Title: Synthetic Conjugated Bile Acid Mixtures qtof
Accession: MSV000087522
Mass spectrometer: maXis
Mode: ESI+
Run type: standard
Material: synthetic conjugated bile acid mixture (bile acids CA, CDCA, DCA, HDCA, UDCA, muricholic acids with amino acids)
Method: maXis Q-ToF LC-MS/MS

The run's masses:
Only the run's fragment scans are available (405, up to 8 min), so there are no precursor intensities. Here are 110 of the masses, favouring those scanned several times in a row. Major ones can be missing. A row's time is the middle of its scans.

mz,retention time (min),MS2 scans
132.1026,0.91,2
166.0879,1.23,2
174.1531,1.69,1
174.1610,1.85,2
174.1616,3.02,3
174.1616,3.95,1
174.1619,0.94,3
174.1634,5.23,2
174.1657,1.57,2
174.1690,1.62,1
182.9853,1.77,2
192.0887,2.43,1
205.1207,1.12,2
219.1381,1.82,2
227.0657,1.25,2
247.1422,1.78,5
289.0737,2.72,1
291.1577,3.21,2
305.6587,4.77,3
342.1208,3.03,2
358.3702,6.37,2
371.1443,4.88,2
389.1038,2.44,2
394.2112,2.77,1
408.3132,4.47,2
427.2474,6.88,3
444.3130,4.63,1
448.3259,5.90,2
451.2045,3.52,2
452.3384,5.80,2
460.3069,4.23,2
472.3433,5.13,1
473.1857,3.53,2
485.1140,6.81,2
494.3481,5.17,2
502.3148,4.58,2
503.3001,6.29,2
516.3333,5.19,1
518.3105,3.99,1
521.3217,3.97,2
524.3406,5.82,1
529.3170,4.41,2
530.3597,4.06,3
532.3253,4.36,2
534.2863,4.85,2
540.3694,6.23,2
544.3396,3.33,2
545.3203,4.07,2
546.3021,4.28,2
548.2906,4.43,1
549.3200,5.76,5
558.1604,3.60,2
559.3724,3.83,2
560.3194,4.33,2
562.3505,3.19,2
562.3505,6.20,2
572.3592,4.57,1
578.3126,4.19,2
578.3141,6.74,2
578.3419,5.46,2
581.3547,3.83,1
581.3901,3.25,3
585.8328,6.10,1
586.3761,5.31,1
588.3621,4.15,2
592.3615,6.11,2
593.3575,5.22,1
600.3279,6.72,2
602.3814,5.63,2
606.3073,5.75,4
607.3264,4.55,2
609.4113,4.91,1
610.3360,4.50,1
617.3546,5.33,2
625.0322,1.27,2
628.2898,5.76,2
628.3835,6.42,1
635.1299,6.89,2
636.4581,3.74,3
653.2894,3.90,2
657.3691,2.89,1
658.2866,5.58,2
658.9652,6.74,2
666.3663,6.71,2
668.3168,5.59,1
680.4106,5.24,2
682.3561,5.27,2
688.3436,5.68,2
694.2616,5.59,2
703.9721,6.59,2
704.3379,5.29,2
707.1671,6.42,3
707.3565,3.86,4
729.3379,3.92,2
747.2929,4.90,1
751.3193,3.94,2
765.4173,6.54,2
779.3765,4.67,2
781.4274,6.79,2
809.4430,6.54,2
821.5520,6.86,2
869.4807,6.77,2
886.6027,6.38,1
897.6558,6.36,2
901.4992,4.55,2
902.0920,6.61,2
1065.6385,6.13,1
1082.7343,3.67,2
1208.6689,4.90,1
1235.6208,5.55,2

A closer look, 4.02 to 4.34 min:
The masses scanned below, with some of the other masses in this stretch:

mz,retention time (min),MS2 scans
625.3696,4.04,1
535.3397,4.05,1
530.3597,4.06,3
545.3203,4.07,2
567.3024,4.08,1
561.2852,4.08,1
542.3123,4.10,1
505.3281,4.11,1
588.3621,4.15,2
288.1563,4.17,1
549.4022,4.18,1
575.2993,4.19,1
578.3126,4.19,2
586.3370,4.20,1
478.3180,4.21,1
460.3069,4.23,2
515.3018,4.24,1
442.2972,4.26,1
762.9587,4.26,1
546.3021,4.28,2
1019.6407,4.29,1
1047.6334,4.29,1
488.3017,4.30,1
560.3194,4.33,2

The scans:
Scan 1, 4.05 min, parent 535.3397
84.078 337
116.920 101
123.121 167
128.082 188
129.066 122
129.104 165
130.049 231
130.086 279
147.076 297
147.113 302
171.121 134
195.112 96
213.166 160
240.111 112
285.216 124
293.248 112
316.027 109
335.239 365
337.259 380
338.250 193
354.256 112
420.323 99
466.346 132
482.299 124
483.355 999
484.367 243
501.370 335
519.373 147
By mass alone: 129.104 C6H13N2O+. No formula scored well. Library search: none.

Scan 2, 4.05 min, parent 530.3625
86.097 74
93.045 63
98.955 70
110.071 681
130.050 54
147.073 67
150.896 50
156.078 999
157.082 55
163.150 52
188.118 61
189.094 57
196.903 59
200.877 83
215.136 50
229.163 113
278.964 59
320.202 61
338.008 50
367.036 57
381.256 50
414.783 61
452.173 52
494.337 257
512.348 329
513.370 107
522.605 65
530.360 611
Best ion formula, uncertain: C30H48N3O5+. Confidence 0.80.
Chance of each structure for C30H47N3O5 [M+H]+:
  0.15 His-CDCA, CC(CCC(=O)NC(Cc1cnc[nH]1)C(=O)O)C1CCC2C3C(O)CC4CC(O)CCC4(C)C3CCC12C
  0.85 other
Annotated peaks:
  530.360 C30H48N3O5+ precursor
  512.348 C30H46N3O4+ loss of H2O
  381.256 C24H33N2O2+
  188.118 C11H14N3+
  163.150 C12H19+
  156.078 C6H10N3O2+
  130.050 C5H8NO3+
  93.045 C5H5N2+
  86.097 C5H12N+

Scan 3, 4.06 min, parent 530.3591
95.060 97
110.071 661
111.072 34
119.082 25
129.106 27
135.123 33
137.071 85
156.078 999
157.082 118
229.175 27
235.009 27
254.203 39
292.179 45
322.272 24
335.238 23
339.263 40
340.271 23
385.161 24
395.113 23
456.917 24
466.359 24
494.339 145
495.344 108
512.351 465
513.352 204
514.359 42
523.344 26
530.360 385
[M+H]+ of C30H47N3O5; probably His-DCA, CC(CCC(=O)NC(Cc1cnc[nH]1)C(=O)O)C1CCC2C3CCC4CC(O)CCC4(C)C3CC(O)C12C or a near isomer. Confidence 0.72.
Annotated peaks:
  530.360 C30H48N3O5+ precursor
  512.351 C30H46N3O4+ loss of H2O
  494.339 C30H44N3O3+ loss of 2 H2O
  156.078 C6H10N3O2+
  137.071 C7H9N2O+
  110.071 C5H8N3+
  95.060 C5H7N2+

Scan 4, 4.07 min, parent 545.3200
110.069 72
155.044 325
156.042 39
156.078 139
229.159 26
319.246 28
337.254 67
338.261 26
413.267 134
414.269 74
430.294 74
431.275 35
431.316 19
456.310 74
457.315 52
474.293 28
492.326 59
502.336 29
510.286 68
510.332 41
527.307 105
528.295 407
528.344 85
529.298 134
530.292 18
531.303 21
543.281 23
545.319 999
Ion C28H46N2NaO7+, likely [M+Na]+ of C28H46N2O7; structure open. Confidence 0.92.
Annotated peaks:
  545.319 C28H46N2NaO7+ precursor
  528.295 C28H43NNaO7+ loss of NH3
  456.310 C26H43NNaO4+ loss of C2H3NO3
  414.269 C25H36NO4+
  156.042 C8H7NNaO+
  155.044 C4H8N2NaO3+

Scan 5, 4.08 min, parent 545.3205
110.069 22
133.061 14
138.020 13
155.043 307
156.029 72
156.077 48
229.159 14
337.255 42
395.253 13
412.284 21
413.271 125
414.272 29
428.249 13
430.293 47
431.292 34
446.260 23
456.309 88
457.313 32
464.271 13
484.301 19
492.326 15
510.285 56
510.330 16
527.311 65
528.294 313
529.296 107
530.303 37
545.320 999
Ion C28H46N2NaO7+, likely [M+Na]+ of C28H46N2O7; structure open. Confidence 0.94. Likely class: Steroids and steroid derivatives.
Annotated peaks:
  545.320 C28H46N2NaO7+ precursor
  528.294 C28H43NNaO7+ loss of NH3
  527.311 C28H44N2NaO6+ loss of H2O
  464.271 C25H38NO7+ loss of C3H8NNa
  446.260 C25H36NO6+
  428.249 C25H34NO5+
  412.284 C24H39NNaO3+
  395.253 C19H36N2NaO5+
  156.029 C4H7NNaO4+
  155.043 C4H8N2NaO3+
  138.020 C6H4NO3+
  133.061 C4H9N2O3+

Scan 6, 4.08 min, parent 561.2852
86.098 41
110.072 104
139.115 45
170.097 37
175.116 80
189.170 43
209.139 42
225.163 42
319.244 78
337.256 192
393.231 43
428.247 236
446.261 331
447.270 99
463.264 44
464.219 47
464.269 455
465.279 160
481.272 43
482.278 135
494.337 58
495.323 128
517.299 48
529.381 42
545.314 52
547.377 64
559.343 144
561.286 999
Best ion formula, uncertain: C29H46NaO7S+. This ion alone may not settle the call.

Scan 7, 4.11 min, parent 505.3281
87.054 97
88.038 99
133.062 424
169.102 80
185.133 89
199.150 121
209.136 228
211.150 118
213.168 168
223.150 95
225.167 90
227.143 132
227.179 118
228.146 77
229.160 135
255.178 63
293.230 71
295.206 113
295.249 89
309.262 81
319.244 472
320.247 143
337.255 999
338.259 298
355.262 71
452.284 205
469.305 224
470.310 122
Elutes with scan 4, and together they fit one molecule, C28H46N2O7, as [M+Na]+ there and [M+H-H2O]+ here. [M+H-H2O]+ of Asn-CA (C28H46N2O7); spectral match. CC(CCC(=O)NC(CC(N)=O)C(=O)O)C1CCC2C3C(O)CC4CC(O)CCC4(C)C3CC(O)C12C Stereochemistry is not determined.
Annotated peaks:
  452.284 C28H38NO4+ loss of 2 H2O + NH3
  355.262 C19H35N2O4+
  337.255 C24H33O+
  293.230 C22H29+
  255.178 C18H23O+
  229.160 C16H21O+
  227.179 C17H23+
  227.143 C16H19O+
  225.167 C17H21+
  223.150 C17H19+
  211.150 C16H19+
  199.150 C15H19+
  169.102 C13H13+
  133.062 C4H9N2O3+ (piece *NC(CC(N)=O)C(=O)O)

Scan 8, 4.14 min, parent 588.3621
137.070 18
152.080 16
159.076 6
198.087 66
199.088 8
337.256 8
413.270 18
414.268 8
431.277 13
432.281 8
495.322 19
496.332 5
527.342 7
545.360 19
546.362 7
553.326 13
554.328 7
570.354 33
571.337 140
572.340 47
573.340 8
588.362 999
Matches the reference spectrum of Citrulline-CA. Formula C30H51N3O7, ion [M+Na]+, structure OC1CCC2(C)C(C1)CC(O)C1C2CC(O)C2(C)C(C(C)CCC(=O)NC(CCCNC(N)=O)C(=O)O)CCC12. Regioisomers cannot be ruled out by MS2.
Annotated peaks:
  588.362 C30H51N3NaO7+ precursor
  571.337 C30H48N2NaO7+ loss of NH3
  570.354 C30H49N3NaO6+ loss of H2O
  545.360 C29H50N2NaO6+ loss of HNCO
  337.256 C24H33O+
  198.087 C6H13N3NaO3+
  152.080 C5H11N3NaO+
  137.070 C5H10N2NaO+

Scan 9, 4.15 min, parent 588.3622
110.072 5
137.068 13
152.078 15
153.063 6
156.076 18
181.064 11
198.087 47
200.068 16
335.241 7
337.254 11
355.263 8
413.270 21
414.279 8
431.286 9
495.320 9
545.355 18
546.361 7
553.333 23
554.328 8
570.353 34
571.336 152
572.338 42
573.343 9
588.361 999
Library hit: Citrulline-CA; C30H51N3O7; [M+Na]+; CC(CCC(=O)NC(CCCNC(N)=O)C(=O)O)C1CCC2C3C(O)CC4CC(O)CCC4(C)C3CC(O)C12C. Stereochemistry is not determined.
Annotated peaks:
  588.361 C30H51N3NaO7+ precursor
  571.336 C30H48N2NaO7+ loss of NH3
  570.353 C30H49N3NaO6+ loss of H2O
  198.087 C6H13N3NaO3+
  181.064 C11H10NaO+

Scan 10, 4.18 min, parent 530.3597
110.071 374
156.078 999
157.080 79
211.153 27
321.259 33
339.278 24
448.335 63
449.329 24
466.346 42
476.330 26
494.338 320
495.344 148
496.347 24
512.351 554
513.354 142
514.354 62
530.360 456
[M+H]+ of His-DCA (C30H47N3O5); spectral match. CC(CCC(=O)NC(Cc1c[nH]cn1)C(=O)O)C1CCC2C3CCC4CC(O)CCC4(C)C3CC(O)C12C The spectrum does not separate it from His-CDCA (CC(CCC(=O)NC(Cc1c[nH]cn1)C(=O)O)C1CCC2C3C(O)CC4CC(O)CCC4(C)C3CCC12C).
Annotated peaks:
  530.360 C30H48N3O5+ precursor
  512.351 C30H46N3O4+ loss of H2O
  494.338 C30H44N3O3+ loss of 2 H2O
  476.330 C30H42N3O2+ loss of 3 H2O
  466.346 C29H44N3O2+ loss of CH2O2 + H2O
  448.335 C29H42N3O+
  321.259 C24H33+
  156.078 C6H10N3O2+
  110.071 C5H8N3+

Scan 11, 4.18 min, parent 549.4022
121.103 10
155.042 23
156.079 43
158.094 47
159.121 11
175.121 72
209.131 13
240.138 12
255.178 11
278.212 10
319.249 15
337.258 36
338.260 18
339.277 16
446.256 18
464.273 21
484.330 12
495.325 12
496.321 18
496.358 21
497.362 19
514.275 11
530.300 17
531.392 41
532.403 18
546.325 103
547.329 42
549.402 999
By mass alone: 121.103 C9H13+. No formula scored well. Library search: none.

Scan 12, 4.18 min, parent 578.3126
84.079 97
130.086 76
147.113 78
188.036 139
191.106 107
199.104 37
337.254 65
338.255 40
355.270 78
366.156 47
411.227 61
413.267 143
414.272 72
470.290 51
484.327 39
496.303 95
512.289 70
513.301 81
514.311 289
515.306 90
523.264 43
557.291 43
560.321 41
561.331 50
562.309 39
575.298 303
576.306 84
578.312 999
Best ion formula, uncertain: C29H49NNaO7S+. This scan alone may not settle the call.

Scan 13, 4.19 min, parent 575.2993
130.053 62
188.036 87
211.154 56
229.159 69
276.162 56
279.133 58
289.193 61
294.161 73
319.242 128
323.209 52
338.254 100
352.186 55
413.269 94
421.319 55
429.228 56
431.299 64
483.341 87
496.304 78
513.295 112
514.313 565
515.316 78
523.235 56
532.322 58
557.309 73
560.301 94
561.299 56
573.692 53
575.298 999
Best ion formula, uncertain: C33H44NaO7+. This ion alone may not settle the call. Confidence 0.78.
Annotated peaks:
  575.298 C33H44NaO7+ precursor
  431.299 C30H39O2+
  323.209 C15H31O7+

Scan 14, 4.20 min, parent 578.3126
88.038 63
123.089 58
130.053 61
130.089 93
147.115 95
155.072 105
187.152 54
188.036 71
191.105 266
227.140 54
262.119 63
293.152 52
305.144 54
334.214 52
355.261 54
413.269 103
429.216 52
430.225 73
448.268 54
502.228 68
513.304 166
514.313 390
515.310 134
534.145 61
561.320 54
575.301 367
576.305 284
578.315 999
Best ion formula, uncertain: C29H49NNaO7S+. This scan alone may not settle the call.

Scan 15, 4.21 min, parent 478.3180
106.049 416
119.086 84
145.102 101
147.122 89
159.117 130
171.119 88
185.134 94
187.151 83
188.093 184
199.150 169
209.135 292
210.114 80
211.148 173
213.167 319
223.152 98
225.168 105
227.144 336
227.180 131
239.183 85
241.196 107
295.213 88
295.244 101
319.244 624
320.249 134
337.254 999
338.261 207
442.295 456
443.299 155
The ion is C27H44NO6+. Confidence 1.00. Likely class: Steroids and steroid derivatives.
Annotated peaks:
  442.295 C27H40NO4+ loss of 2 H2O
  337.254 C24H33O+
  319.244 C24H31+
  295.244 C22H31+
  295.213 C14H31O6+
  241.196 C18H25+
  239.183 C18H23+
  227.180 C17H23+
  227.144 C16H19O+
  210.114 C11H16NO3+
  209.135 C16H17+
  199.150 C15H19+
  188.093 C8H14NO4+
  185.134 C14H17+
  171.119 C13H15+
  159.117 C12H15+
  145.102 C11H13+
  119.086 C9H11+
  106.049 C3H8NO3+

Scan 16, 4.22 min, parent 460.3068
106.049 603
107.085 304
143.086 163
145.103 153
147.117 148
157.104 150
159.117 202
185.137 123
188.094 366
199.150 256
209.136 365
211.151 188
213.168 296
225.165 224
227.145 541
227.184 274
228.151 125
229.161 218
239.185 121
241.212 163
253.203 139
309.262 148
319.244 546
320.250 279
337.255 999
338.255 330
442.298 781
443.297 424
The ion is C27H42NO5+. Confidence 1.00. Likely class: Steroids and steroid derivatives.
Annotated peaks:
  442.298 C27H40NO4+ loss of H2O
  337.255 C24H33O+
  319.244 C24H31+
  309.262 C23H33+
  229.161 C16H21O+
  227.145 C16H19O+
  225.165 C17H21+
  211.151 C16H19+
  199.150 C15H19+
  188.094 C8H14NO4+
  159.117 C12H15+
  147.117 C11H15+
  145.103 C11H13+
  143.086 C11H11+
  106.049 C3H8NO3+

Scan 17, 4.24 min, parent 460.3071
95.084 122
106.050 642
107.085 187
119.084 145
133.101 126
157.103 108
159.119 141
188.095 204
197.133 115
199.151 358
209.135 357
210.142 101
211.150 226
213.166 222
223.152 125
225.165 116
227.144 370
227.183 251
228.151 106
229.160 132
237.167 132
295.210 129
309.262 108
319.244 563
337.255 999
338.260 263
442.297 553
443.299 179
The ion is C27H42NO5+. Confidence 1.00. Likely class: Steroids and steroid derivatives.
Annotated peaks:
  442.297 C27H40NO4+ loss of H2O
  337.255 C24H33O+
  319.244 C24H31+
  309.262 C23H33+
  295.210 C21H27O+
  237.167 C18H21+
  229.160 C16H21O+
  227.183 C17H23+
  227.144 C16H19O+
  225.165 C17H21+
  213.166 C16H21+
  211.150 C16H19+
  209.135 C16H17+
  199.151 C15H19+
  197.133 C15H17+
  159.119 C12H15+
  157.103 C12H13+
  133.101 C10H13+
  106.050 C3H8NO3+

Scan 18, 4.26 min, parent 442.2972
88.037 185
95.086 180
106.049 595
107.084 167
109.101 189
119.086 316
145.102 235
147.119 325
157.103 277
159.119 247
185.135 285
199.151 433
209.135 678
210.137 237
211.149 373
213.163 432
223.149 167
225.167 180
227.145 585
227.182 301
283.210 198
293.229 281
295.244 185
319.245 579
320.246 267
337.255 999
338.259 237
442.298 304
The ion is C27H40NO4+. Confidence 0.99. Likely class: Steroids and steroid derivatives.
Annotated peaks:
  442.298 C27H40NO4+ precursor
  337.255 C24H33O+
  319.245 C24H31+
  295.244 C22H31+
  293.229 C22H29+
  283.210 C20H27O+
  227.182 C17H23+
  227.145 C16H19O+
  225.167 C17H21+
  223.149 C17H19+
  211.149 C16H19+
  209.135 C16H17+
  199.151 C15H19+
  185.135 C14H17+
  159.119 C12H15+
  157.103 C12H13+
  147.119 C11H15+
  145.102 C11H13+
  119.086 C9H11+
  109.101 C8H13+
  95.086 C7H11+

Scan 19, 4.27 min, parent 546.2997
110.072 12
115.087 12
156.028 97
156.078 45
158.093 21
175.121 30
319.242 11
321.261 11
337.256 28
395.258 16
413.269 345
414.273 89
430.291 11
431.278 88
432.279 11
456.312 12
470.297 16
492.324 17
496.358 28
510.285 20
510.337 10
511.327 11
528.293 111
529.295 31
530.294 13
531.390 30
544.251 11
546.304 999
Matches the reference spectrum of Asp-CA. Formula C28H45NO8, ion [M+Na]+, structure CC(CCC(=O)NC(CC(=O)O)C(=O)O)C1CCC2C3C(O)CC4CC(O)CCC4(C)C3CC(O)C12C.
Annotated peaks:
  546.304 C28H45NNaO8+ precursor
  528.293 C28H43NNaO7+ loss of H2O
  470.297 C28H40NO5+
  431.278 C24H40NaO5+
  337.256 C24H33O+
  156.028 C4H7NNaO4+

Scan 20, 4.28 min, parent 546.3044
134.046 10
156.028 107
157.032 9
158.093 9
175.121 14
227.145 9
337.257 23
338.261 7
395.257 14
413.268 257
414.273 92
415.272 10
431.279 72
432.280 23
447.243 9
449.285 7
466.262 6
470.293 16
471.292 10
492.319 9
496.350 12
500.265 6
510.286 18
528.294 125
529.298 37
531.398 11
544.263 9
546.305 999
[M+Na]+ of Asp-CA (C28H45NO8); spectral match. C(CC(=O)NC(CC(=O)O)C(=O)O)C(C)C1CCC2C3C(O)CC4CC(O)CCC4(C)C3CC(O)C12C.
Annotated peaks:
  546.305 C28H45NNaO8+ precursor
  528.294 C28H43NNaO7+ loss of H2O
  500.265 C26H39NNaO7+ loss of C2H6O
  447.243 C25H35O7+
  395.257 C24H36NaO3+
  337.257 C24H33O+
  227.145 C16H19O+
  156.028 C4H7NNaO4+
  134.046 C4H8NO4+ (piece *NC(CC(=O)O)C(=O)O)

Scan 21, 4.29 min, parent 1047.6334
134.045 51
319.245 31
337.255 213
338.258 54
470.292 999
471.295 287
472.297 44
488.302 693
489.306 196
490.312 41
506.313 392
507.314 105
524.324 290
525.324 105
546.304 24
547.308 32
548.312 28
Appears at about the same time as scan 19, and the two masses fit one molecule, C28H45NO8, as [M+Na]+ there and [2M+H]+ here. That would make the ion C56H91N2O16+.
Annotated peaks:
  470.292 C28H40NO5+
  337.255 C24H33O+
  134.045 C4H8NO4+

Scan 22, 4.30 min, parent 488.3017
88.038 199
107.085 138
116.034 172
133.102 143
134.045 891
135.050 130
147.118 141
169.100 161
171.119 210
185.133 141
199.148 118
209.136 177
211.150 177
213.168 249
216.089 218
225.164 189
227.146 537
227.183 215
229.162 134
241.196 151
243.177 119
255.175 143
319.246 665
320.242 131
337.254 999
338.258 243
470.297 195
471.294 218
The ion is C28H42NO6+. Confidence 0.92. Likely class: Steroids and steroid derivatives. This scan alone may not settle the call.
Annotated peaks:
  470.297 C28H40NO5+ loss of H2O
  337.254 C24H33O+
  320.242 C23H30N+
  319.246 C24H31+
  255.175 C18H23O+
  243.177 C17H23O+
  241.196 C18H25+
  229.162 C16H21O+
  227.183 C17H23+
  227.146 C16H19O+
  225.164 C17H21+
  216.089 C9H14NO5+
  211.150 C16H19+
  209.136 C16H17+
  199.148 C15H19+
  185.133 C14H17+
  171.119 C13H15+
  147.118 C11H15+
  134.045 C4H8NO4+
  133.102 C10H13+
  116.034 C4H6NO3+

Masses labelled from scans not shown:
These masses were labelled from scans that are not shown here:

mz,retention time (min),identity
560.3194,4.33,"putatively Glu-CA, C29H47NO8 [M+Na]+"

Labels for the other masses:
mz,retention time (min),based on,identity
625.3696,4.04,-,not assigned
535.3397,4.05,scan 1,not assigned
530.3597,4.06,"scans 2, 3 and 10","likely His-DCA or an isomer, C30H47N3O5 [M+H]+"
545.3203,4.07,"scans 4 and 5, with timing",probably [M+Na]+ of the molecule that gives 505.3281 (putatively Asn-CA)
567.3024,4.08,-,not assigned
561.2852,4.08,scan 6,tentatively C29H46NaO7S+
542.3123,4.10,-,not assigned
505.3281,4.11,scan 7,"putatively Asn-CA, C28H46N2O7 [M+H-H2O]+"
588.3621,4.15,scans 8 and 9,"putatively Citrulline-CA, C30H51N3O7 [M+Na]+"
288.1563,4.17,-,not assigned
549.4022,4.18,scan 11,not assigned
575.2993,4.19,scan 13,tentatively C33H44NaO7+
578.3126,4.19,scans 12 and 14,tentatively C29H49NNaO7S+
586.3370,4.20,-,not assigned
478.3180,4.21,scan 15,C27H44NO6+
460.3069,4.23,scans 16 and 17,C27H42NO5+
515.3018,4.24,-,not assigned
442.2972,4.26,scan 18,C27H40NO4+
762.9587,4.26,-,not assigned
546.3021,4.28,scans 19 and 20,"putatively Asp-CA, C28H45NO8 [M+Na]+"
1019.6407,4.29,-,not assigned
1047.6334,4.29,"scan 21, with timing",probably [2M+H]+ of the molecule that gives 546.3021 (putatively Asp-CA)
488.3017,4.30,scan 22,probably C28H42NO6+

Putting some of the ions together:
- At 4.11 min, 2 masses probably come from one molecule, putatively Asn-CA (C28H46N2O7): 505.3281 [M+H-H2O]+ and 545.3203 [M+Na]+.
- At 4.28 min, 2 masses probably come from one molecule, putatively Asp-CA (C28H45NO8): 546.3021 [M+Na]+ and 1047.6334 [2M+H]+.